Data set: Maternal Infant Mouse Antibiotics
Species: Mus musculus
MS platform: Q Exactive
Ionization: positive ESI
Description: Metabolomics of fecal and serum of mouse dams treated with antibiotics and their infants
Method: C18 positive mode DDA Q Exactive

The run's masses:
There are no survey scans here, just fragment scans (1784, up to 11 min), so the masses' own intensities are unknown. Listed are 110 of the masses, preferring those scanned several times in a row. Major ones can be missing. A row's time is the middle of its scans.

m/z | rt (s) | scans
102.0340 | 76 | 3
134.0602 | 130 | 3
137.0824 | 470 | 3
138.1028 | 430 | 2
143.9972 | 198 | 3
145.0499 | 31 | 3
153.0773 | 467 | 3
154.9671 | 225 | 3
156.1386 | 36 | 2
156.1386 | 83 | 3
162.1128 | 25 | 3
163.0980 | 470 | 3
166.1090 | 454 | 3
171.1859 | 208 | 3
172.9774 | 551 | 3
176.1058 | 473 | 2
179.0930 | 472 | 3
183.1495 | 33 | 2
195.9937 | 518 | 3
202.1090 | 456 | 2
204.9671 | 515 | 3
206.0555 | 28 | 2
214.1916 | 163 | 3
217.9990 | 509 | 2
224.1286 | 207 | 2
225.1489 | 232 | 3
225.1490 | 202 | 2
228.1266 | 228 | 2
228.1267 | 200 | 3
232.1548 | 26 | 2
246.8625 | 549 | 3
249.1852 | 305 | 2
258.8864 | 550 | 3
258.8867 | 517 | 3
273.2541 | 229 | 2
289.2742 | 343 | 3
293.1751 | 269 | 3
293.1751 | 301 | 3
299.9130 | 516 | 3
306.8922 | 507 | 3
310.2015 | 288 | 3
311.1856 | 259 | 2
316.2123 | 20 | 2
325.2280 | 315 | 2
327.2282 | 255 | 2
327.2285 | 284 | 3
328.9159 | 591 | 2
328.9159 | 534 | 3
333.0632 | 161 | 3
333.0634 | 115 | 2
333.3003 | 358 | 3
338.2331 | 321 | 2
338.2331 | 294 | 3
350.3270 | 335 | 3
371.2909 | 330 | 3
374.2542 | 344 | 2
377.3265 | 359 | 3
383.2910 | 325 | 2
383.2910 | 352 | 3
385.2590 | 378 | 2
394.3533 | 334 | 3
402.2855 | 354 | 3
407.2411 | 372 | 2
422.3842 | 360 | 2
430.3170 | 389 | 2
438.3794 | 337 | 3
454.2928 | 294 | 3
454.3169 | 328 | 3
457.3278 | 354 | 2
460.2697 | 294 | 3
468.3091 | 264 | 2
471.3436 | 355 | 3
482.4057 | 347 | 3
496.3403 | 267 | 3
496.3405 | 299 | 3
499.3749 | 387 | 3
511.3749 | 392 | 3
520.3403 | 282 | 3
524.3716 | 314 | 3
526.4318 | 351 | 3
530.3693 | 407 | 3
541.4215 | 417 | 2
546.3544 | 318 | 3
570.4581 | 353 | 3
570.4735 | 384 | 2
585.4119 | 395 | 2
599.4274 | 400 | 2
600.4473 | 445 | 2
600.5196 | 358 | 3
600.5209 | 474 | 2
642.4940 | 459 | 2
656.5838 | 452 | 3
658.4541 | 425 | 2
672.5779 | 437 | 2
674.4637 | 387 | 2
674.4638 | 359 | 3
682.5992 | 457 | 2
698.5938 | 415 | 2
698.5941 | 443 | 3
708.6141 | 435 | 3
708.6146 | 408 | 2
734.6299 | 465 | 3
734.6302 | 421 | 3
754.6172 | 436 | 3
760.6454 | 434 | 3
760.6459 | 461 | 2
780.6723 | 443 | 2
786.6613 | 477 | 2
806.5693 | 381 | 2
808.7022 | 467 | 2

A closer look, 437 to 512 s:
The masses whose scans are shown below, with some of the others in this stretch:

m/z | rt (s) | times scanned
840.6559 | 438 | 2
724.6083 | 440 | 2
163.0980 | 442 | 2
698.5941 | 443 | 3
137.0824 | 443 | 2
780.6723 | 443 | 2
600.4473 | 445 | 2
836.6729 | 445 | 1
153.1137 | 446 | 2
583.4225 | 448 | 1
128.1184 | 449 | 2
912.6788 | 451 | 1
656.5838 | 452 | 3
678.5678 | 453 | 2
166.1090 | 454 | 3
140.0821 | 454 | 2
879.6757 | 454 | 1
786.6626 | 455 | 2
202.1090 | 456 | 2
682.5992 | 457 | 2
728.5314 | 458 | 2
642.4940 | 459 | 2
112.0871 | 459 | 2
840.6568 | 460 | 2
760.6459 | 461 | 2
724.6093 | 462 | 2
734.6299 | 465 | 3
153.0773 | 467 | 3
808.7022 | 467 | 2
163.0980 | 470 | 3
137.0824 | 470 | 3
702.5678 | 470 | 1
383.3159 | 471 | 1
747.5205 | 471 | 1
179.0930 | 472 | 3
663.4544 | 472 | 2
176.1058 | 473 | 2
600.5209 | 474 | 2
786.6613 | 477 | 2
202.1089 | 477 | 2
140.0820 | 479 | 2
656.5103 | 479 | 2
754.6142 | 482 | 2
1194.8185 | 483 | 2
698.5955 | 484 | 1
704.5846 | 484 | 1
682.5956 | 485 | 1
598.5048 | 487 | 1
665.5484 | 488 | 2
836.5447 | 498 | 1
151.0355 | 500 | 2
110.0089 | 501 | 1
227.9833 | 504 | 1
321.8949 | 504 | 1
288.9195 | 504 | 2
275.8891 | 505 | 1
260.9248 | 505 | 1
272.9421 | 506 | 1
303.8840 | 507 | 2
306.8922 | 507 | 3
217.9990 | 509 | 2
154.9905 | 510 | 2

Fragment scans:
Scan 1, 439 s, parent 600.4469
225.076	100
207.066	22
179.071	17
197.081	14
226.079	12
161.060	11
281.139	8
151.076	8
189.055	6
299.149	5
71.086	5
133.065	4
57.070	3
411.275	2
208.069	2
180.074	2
C33H62NO8+; most likely C33H58O8 as [M+NH4]+. No structure assigned. (p = 0.82). Class: Carboxylic acids and derivatives.
Peak assignments: 71.086 = C5H11+; 133.065 = C9H9O+; 151.076 = C9H11O2+; 161.060 = C10H9O2+; 179.071 = C10H11O3+; 189.055 = C11H9O3+; 197.081 = C10H13O4+; 207.066 = C11H11O4+; 225.076 = C11H13O5+; 281.139 = C15H21O5+; 299.149 = C15H23O6+

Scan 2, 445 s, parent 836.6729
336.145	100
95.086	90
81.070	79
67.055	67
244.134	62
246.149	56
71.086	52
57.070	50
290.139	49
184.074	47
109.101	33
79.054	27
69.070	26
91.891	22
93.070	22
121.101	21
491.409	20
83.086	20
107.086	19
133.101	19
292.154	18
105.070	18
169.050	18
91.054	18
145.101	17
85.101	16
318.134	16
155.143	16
By mass alone: 169.050 C8H9O4+, 155.143 C10H19O+, 145.101 C11H13+, 133.101 C10H13+, 121.101 C9H13+, 109.101 C8H13+, 107.086 C8H11+, 105.070 C8H9+, 95.086 C7H11+, 93.070 C7H9+, 91.054 C7H7+, 85.101 C6H13+, 83.086 C6H11+, 81.070 C6H9+, 79.054 C6H7+, 71.086 C5H11+, 69.070 C5H9+, 67.055 C5H7+, 57.070 C4H9+. Possible markers: 91.054 (benzyl or tropylium).

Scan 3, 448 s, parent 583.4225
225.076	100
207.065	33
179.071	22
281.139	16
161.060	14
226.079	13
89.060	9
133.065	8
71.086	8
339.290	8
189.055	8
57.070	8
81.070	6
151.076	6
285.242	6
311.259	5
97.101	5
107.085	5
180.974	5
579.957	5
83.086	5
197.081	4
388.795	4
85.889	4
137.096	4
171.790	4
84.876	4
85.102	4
Comes out with scan 1, and the two masses fit one molecule, C33H58O8, as [M+NH4]+ there and [M+H]+ here. Going by this scan only: By mass alone: 151.076 C9H11O2+, 107.085 C8H11+, 97.101 C7H13+, 89.060 C4H9O2+, 81.070 C6H9+, 71.086 C5H11+, 57.070 C4H9+.

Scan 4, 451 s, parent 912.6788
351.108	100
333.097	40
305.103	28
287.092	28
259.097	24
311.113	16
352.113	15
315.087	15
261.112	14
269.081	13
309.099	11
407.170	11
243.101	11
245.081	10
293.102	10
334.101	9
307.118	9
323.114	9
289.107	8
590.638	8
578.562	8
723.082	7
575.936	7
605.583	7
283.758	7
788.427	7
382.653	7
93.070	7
By mass alone: 93.070 C7H9+.

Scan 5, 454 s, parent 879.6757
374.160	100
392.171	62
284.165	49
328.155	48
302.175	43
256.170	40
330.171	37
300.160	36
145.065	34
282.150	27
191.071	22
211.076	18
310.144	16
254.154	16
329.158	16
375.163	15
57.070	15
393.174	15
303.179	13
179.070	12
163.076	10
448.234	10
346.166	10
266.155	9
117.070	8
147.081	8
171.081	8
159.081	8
By mass alone: 117.070 C9H9+, 57.070 C4H9+.

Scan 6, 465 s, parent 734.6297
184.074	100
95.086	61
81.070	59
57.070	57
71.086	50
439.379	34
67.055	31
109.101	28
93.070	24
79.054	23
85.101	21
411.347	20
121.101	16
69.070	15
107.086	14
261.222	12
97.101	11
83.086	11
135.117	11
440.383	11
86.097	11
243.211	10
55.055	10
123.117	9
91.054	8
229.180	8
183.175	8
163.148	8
Precursor ion composition C45H84NO6+; no structure assigned.
Peak assignments: 55.055 = C4H7+; 57.070 = C4H9+; 67.055 = C5H7+; 69.070 = C5H9+; 71.086 = C5H11+; 79.054 = C6H7+; 81.070 = C6H9+; 83.086 = C6H11+; 85.101 = C6H13+; 91.054 = C7H7+; 93.070 = C7H9+; 95.086 = C7H11+; 97.101 = C7H13+; 107.086 = C8H11+; 109.101 = C8H13+; 121.101 = C9H13+; 123.117 = C9H15+; 135.117 = C10H15+; 163.148 = C12H19+; 183.175 = C12H23O+; 229.180 = C13H25O3+; 243.211 = C18H27+; 261.222 = C18H29O+; 411.347 = C25H47O4+; 439.379 = C27H51O4+

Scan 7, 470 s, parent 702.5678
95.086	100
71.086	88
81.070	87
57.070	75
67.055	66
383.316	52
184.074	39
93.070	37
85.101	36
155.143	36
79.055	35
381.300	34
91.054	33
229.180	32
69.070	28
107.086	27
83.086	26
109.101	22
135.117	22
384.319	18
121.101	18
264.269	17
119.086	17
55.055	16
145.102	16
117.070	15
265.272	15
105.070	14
Formula only (level 4): ion C43H76NO6+; adduct uncertain.
Peak assignments: 55.055 = C4H7+; 57.070 = C4H9+; 67.055 = C5H7+; 69.070 = C5H9+; 71.086 = C5H11+; 79.055 = C6H7+; 81.070 = C6H9+; 83.086 = C6H11+; 85.101 = C6H13+; 91.054 = C7H7+; 93.070 = C7H9+; 95.086 = C7H11+; 105.070 = C8H9+; 107.086 = C8H11+; 109.101 = C8H13+; 117.070 = C9H9+; 119.086 = C9H11+; 121.101 = C9H13+; 135.117 = C10H15+; 145.102 = C11H13+; 155.143 = C10H19O+; 229.180 = C13H25O3+; 264.269 = C18H34N+; 381.300 = C23H41O4+; 383.316 = C23H43O4+

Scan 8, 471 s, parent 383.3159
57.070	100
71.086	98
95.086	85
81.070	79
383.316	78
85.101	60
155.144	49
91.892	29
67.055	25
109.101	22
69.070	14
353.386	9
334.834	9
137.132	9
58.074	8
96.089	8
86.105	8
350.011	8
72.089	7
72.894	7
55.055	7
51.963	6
Ion formula C23H43O4+; adduct and structure open. (p = 1.00). Class: Glycerolipids.
Peak assignments: 55.055 = C4H7+; 57.070 = C4H9+; 67.055 = C5H7+; 69.070 = C5H9+; 71.086 = C5H11+; 81.070 = C6H9+; 85.101 = C6H13+; 95.086 = C7H11+; 109.101 = C8H13+; 137.132 = C10H17+; 155.144 = C10H19O+; 383.316 = C23H43O4+ precursor

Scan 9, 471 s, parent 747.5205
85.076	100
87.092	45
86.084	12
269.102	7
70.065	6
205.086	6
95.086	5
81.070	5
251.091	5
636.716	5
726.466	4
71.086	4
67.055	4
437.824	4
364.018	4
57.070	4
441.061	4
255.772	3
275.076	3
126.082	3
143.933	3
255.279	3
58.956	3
By mass alone: 95.086 C7H11+, 87.092 C4H11N2+, 85.076 C4H9N2+, 81.070 C6H9+, 70.065 C4H8N+.

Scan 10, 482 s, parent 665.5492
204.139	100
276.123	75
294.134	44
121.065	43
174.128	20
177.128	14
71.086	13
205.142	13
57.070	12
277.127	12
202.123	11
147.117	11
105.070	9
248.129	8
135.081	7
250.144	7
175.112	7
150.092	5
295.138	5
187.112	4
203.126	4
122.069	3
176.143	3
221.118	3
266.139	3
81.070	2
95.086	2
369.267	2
By mass alone: 174.128 C12H16N+, 150.092 C9H12NO+, 147.117 C11H15+, 135.081 C9H11O+, 121.065 C8H9O+, 105.070 C8H9+, 71.086 C5H11+, 57.070 C4H9+.

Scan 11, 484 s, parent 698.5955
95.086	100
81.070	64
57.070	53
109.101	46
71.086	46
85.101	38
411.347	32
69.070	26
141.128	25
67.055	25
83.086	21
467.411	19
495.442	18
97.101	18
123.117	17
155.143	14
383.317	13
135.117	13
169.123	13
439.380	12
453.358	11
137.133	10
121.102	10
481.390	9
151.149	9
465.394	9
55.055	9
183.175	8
Best ion formula, uncertain: C41H80NO7+.
Peak assignments: 55.055 = C4H7+; 57.070 = C4H9+; 67.055 = C5H7+; 69.070 = C5H9+; 71.086 = C5H11+; 81.070 = C6H9+; 83.086 = C6H11+; 85.101 = C6H13+; 95.086 = C7H11+; 97.101 = C7H13+; 109.101 = C8H13+; 121.102 = C9H13+; 123.117 = C9H15+; 135.117 = C10H15+; 137.133 = C10H17+; 141.128 = C9H17O+; 151.149 = C11H19+; 155.143 = C10H19O+; 169.123 = C10H17O2+; 183.175 = C12H23O+; 383.317 = C23H43O4+; 411.347 = C25H47O4+; 439.380 = C27H51O4+; 453.358 = C27H49O5+; 465.394 = C29H53O4+; 467.411 = C29H55O4+; 481.390 = C29H53O5+; 495.442 = C31H59O4+

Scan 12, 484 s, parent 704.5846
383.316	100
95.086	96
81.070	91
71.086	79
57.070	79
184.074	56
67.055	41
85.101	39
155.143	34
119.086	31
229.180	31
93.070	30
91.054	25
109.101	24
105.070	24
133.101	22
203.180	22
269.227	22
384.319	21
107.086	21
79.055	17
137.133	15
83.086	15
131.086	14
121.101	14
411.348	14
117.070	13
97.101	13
Lipid: TG 40:4 (C43H74O6, [M+NH4]+).
Peak assignments: 57.070 = C4H9+; 67.055 = C5H7+; 71.086 = C5H11+; 79.055 = C6H7+; 81.070 = C6H9+; 83.086 = C6H11+; 85.101 = C6H13+; 91.054 = C7H7+; 93.070 = C7H9+; 95.086 = C7H11+; 97.101 = C7H13+; 105.070 = C8H9+; 107.086 = C8H11+; 109.101 = C8H13+; 117.070 = C9H9+; 119.086 = C9H11+; 121.101 = C9H13+; 131.086 = C10H11+; 133.101 = C10H13+; 137.133 = C10H17+; 155.143 = C10H19O+; 203.180 = C15H23+; 229.180 = C13H25O3+; 269.227 = C20H29+; 383.316 = C23H43O4+; 411.348 = C25H47O4+

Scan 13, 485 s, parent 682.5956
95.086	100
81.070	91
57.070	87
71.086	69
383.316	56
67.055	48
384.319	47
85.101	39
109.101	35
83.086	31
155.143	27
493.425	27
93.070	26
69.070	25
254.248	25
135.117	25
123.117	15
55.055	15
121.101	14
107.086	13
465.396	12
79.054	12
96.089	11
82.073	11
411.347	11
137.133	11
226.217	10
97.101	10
Ion formula C41H80NO6+; adduct and structure open. (p = 0.98). Class: Glycerolipids.
Peak assignments: 55.055 = C4H7+; 57.070 = C4H9+; 67.055 = C5H7+; 69.070 = C5H9+; 71.086 = C5H11+; 79.054 = C6H7+; 81.070 = C6H9+; 83.086 = C6H11+; 85.101 = C6H13+; 93.070 = C7H9+; 95.086 = C7H11+; 97.101 = C7H13+; 107.086 = C8H11+; 109.101 = C8H13+; 121.101 = C9H13+; 123.117 = C9H15+; 135.117 = C10H15+; 137.133 = C10H17+; 155.143 = C10H19O+; 226.217 = C14H28NO+; 254.248 = C16H32NO+; 383.316 = C23H43O4+; 411.347 = C25H47O4+; 465.396 = C29H53O4+; 493.425 = C31H57O4+ loss of C10H23NO2

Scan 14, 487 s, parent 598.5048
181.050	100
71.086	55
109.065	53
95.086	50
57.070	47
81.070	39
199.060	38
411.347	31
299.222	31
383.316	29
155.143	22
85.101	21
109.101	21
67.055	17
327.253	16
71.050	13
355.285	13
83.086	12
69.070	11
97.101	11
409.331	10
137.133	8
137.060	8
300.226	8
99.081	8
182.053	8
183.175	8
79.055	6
Lipid: TG 32:1 (C35H64O6, [M+NH4]+).
Peak assignments: 57.070 = C4H9+; 67.055 = C5H7+; 69.070 = C5H9+; 71.050 = C4H7O+; 71.086 = C5H11+; 79.055 = C6H7+; 81.070 = C6H9+; 83.086 = C6H11+; 85.101 = C6H13+; 95.086 = C7H11+; 97.101 = C7H13+; 99.081 = C6H11O+; 109.065 = C7H9O+; 109.101 = C8H13+; 137.060 = C8H9O2+; 137.133 = C10H17+; 155.143 = C10H19O+; 181.050 = C9H9O4+; 183.175 = C12H23O+; 199.060 = C9H11O5+; 299.222 = C17H31O4+; 327.253 = C19H35O4+; 355.285 = C21H39O4+; 383.316 = C23H43O4+; 409.331 = C25H45O4+ loss of C10H23NO2; 411.347 = C25H47O4+ loss of C10H21NO2

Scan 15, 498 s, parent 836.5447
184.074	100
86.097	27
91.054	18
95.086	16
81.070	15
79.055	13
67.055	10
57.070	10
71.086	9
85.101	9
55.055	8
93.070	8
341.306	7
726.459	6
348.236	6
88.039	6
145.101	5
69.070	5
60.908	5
Best ion formula, uncertain: C46H79NO10P+. (p = 0.69). Class: Glycerophospholipids.
Peak assignments: 55.055 = C4H7+; 57.070 = C4H9+; 67.055 = C5H7+; 69.070 = C5H9+; 71.086 = C5H11+; 79.055 = C6H7+; 81.070 = C6H9+; 85.101 = C6H13+; 86.097 = C5H12N+; 88.039 = C3H6NO2+; 91.054 = C7H7+; 93.070 = C7H9+; 95.086 = C7H11+; 145.101 = C11H13+; 184.074 = C5H15NO4P+; 341.306 = C21H41O3+

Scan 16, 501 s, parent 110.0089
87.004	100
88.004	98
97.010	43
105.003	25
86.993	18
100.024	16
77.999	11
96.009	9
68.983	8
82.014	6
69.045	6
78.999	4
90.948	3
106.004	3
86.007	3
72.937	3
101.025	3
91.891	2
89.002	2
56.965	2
Reads as magnesium adduct ion (MgC3H4NO2+). A better scan would help confirm this. (p = 0.92)

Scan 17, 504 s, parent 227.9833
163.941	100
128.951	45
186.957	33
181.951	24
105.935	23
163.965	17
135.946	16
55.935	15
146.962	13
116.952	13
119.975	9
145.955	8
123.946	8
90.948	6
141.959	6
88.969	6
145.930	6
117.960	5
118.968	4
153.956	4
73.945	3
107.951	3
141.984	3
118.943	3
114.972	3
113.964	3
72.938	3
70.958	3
Reads as inorganic or metal-containing ion. (p = 0.80)

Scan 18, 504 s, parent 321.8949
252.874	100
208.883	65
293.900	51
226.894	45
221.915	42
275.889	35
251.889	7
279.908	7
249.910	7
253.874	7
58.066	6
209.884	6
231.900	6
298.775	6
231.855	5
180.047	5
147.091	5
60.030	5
Reads as inorganic or metal-containing ion. (p = 0.80)

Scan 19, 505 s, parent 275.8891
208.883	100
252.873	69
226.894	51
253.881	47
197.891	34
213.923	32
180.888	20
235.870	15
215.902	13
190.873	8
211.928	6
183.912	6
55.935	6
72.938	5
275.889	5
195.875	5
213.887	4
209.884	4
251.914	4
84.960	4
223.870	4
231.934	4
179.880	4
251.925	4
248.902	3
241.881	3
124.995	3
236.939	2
Reads as inorganic or metal-containing ion. (p = 0.80)

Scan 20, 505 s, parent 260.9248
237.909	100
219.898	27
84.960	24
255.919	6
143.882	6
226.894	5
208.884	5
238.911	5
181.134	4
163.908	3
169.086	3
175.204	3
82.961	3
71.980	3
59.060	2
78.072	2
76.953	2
Reads as inorganic or metal-containing ion. (p = 0.80)

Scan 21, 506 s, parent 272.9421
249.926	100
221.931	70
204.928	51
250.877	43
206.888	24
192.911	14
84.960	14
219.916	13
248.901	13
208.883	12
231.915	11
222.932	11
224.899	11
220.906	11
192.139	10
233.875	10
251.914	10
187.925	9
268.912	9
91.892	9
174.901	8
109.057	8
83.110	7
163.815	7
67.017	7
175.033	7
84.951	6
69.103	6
Reads as inorganic or metal-containing ion. (p = 0.80)

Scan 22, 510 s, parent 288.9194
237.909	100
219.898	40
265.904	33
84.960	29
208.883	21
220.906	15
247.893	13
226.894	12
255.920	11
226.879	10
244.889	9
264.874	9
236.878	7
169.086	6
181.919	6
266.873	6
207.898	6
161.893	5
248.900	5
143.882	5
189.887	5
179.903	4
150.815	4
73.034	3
Reads as inorganic or metal-containing ion. (p = 0.80)

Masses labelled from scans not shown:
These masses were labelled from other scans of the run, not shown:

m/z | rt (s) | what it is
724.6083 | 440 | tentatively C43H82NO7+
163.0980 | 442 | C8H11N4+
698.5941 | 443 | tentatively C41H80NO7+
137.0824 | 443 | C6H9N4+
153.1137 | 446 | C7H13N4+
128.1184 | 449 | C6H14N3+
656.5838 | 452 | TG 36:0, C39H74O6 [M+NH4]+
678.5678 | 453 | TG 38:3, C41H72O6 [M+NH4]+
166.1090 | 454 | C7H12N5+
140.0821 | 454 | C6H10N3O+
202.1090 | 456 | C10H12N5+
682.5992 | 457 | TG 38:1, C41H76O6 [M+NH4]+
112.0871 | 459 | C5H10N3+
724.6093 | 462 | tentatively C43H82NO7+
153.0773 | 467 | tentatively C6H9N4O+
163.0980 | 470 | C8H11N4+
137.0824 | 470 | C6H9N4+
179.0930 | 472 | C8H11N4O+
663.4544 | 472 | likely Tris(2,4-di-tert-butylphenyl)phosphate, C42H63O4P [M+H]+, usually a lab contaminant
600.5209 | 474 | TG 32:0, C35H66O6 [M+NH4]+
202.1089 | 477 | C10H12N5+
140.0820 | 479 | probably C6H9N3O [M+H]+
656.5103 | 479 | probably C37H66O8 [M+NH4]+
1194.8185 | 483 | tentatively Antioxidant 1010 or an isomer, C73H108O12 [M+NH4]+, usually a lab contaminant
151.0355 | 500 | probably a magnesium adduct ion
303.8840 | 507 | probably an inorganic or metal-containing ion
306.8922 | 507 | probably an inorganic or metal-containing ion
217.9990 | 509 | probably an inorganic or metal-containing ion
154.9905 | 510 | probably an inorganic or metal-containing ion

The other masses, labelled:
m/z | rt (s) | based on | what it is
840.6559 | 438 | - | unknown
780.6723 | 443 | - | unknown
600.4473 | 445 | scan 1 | probably C33H58O8 [M+NH4]+
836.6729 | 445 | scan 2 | unknown
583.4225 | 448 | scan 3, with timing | probably [M+H]+ of the molecule that gives 600.4473 (C33H58O8)
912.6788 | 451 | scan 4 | unknown
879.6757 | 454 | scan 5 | unknown
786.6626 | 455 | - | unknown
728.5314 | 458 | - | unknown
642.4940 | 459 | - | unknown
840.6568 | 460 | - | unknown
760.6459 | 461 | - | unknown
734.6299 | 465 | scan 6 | C45H84NO6+
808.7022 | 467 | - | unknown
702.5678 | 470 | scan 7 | C43H76NO6+
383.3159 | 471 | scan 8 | C23H43O4+
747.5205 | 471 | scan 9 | unknown
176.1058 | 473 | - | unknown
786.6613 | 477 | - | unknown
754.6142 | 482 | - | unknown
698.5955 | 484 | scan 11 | tentatively C41H80NO7+
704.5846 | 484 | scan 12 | TG 40:4, C43H74O6 [M+NH4]+
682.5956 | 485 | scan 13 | C41H80NO6+
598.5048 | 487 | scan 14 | TG 32:1, C35H64O6 [M+NH4]+
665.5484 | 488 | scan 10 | unknown
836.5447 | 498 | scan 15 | tentatively C46H79NO10P+
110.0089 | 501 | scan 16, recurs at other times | probably a magnesium adduct ion (perhaps background, or a peak's tail)
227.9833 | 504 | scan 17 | probably an inorganic or metal-containing ion
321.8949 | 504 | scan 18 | probably an inorganic or metal-containing ion
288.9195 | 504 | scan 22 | probably an inorganic or metal-containing ion
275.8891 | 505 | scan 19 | probably an inorganic or metal-containing ion
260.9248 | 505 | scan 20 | probably an inorganic or metal-containing ion
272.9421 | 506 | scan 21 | probably an inorganic or metal-containing ion

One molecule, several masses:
- At 445 s, 2 masses probably come from one molecule, C33H58O8: 600.4473 [M+NH4]+ and 583.4225 [M+H]+.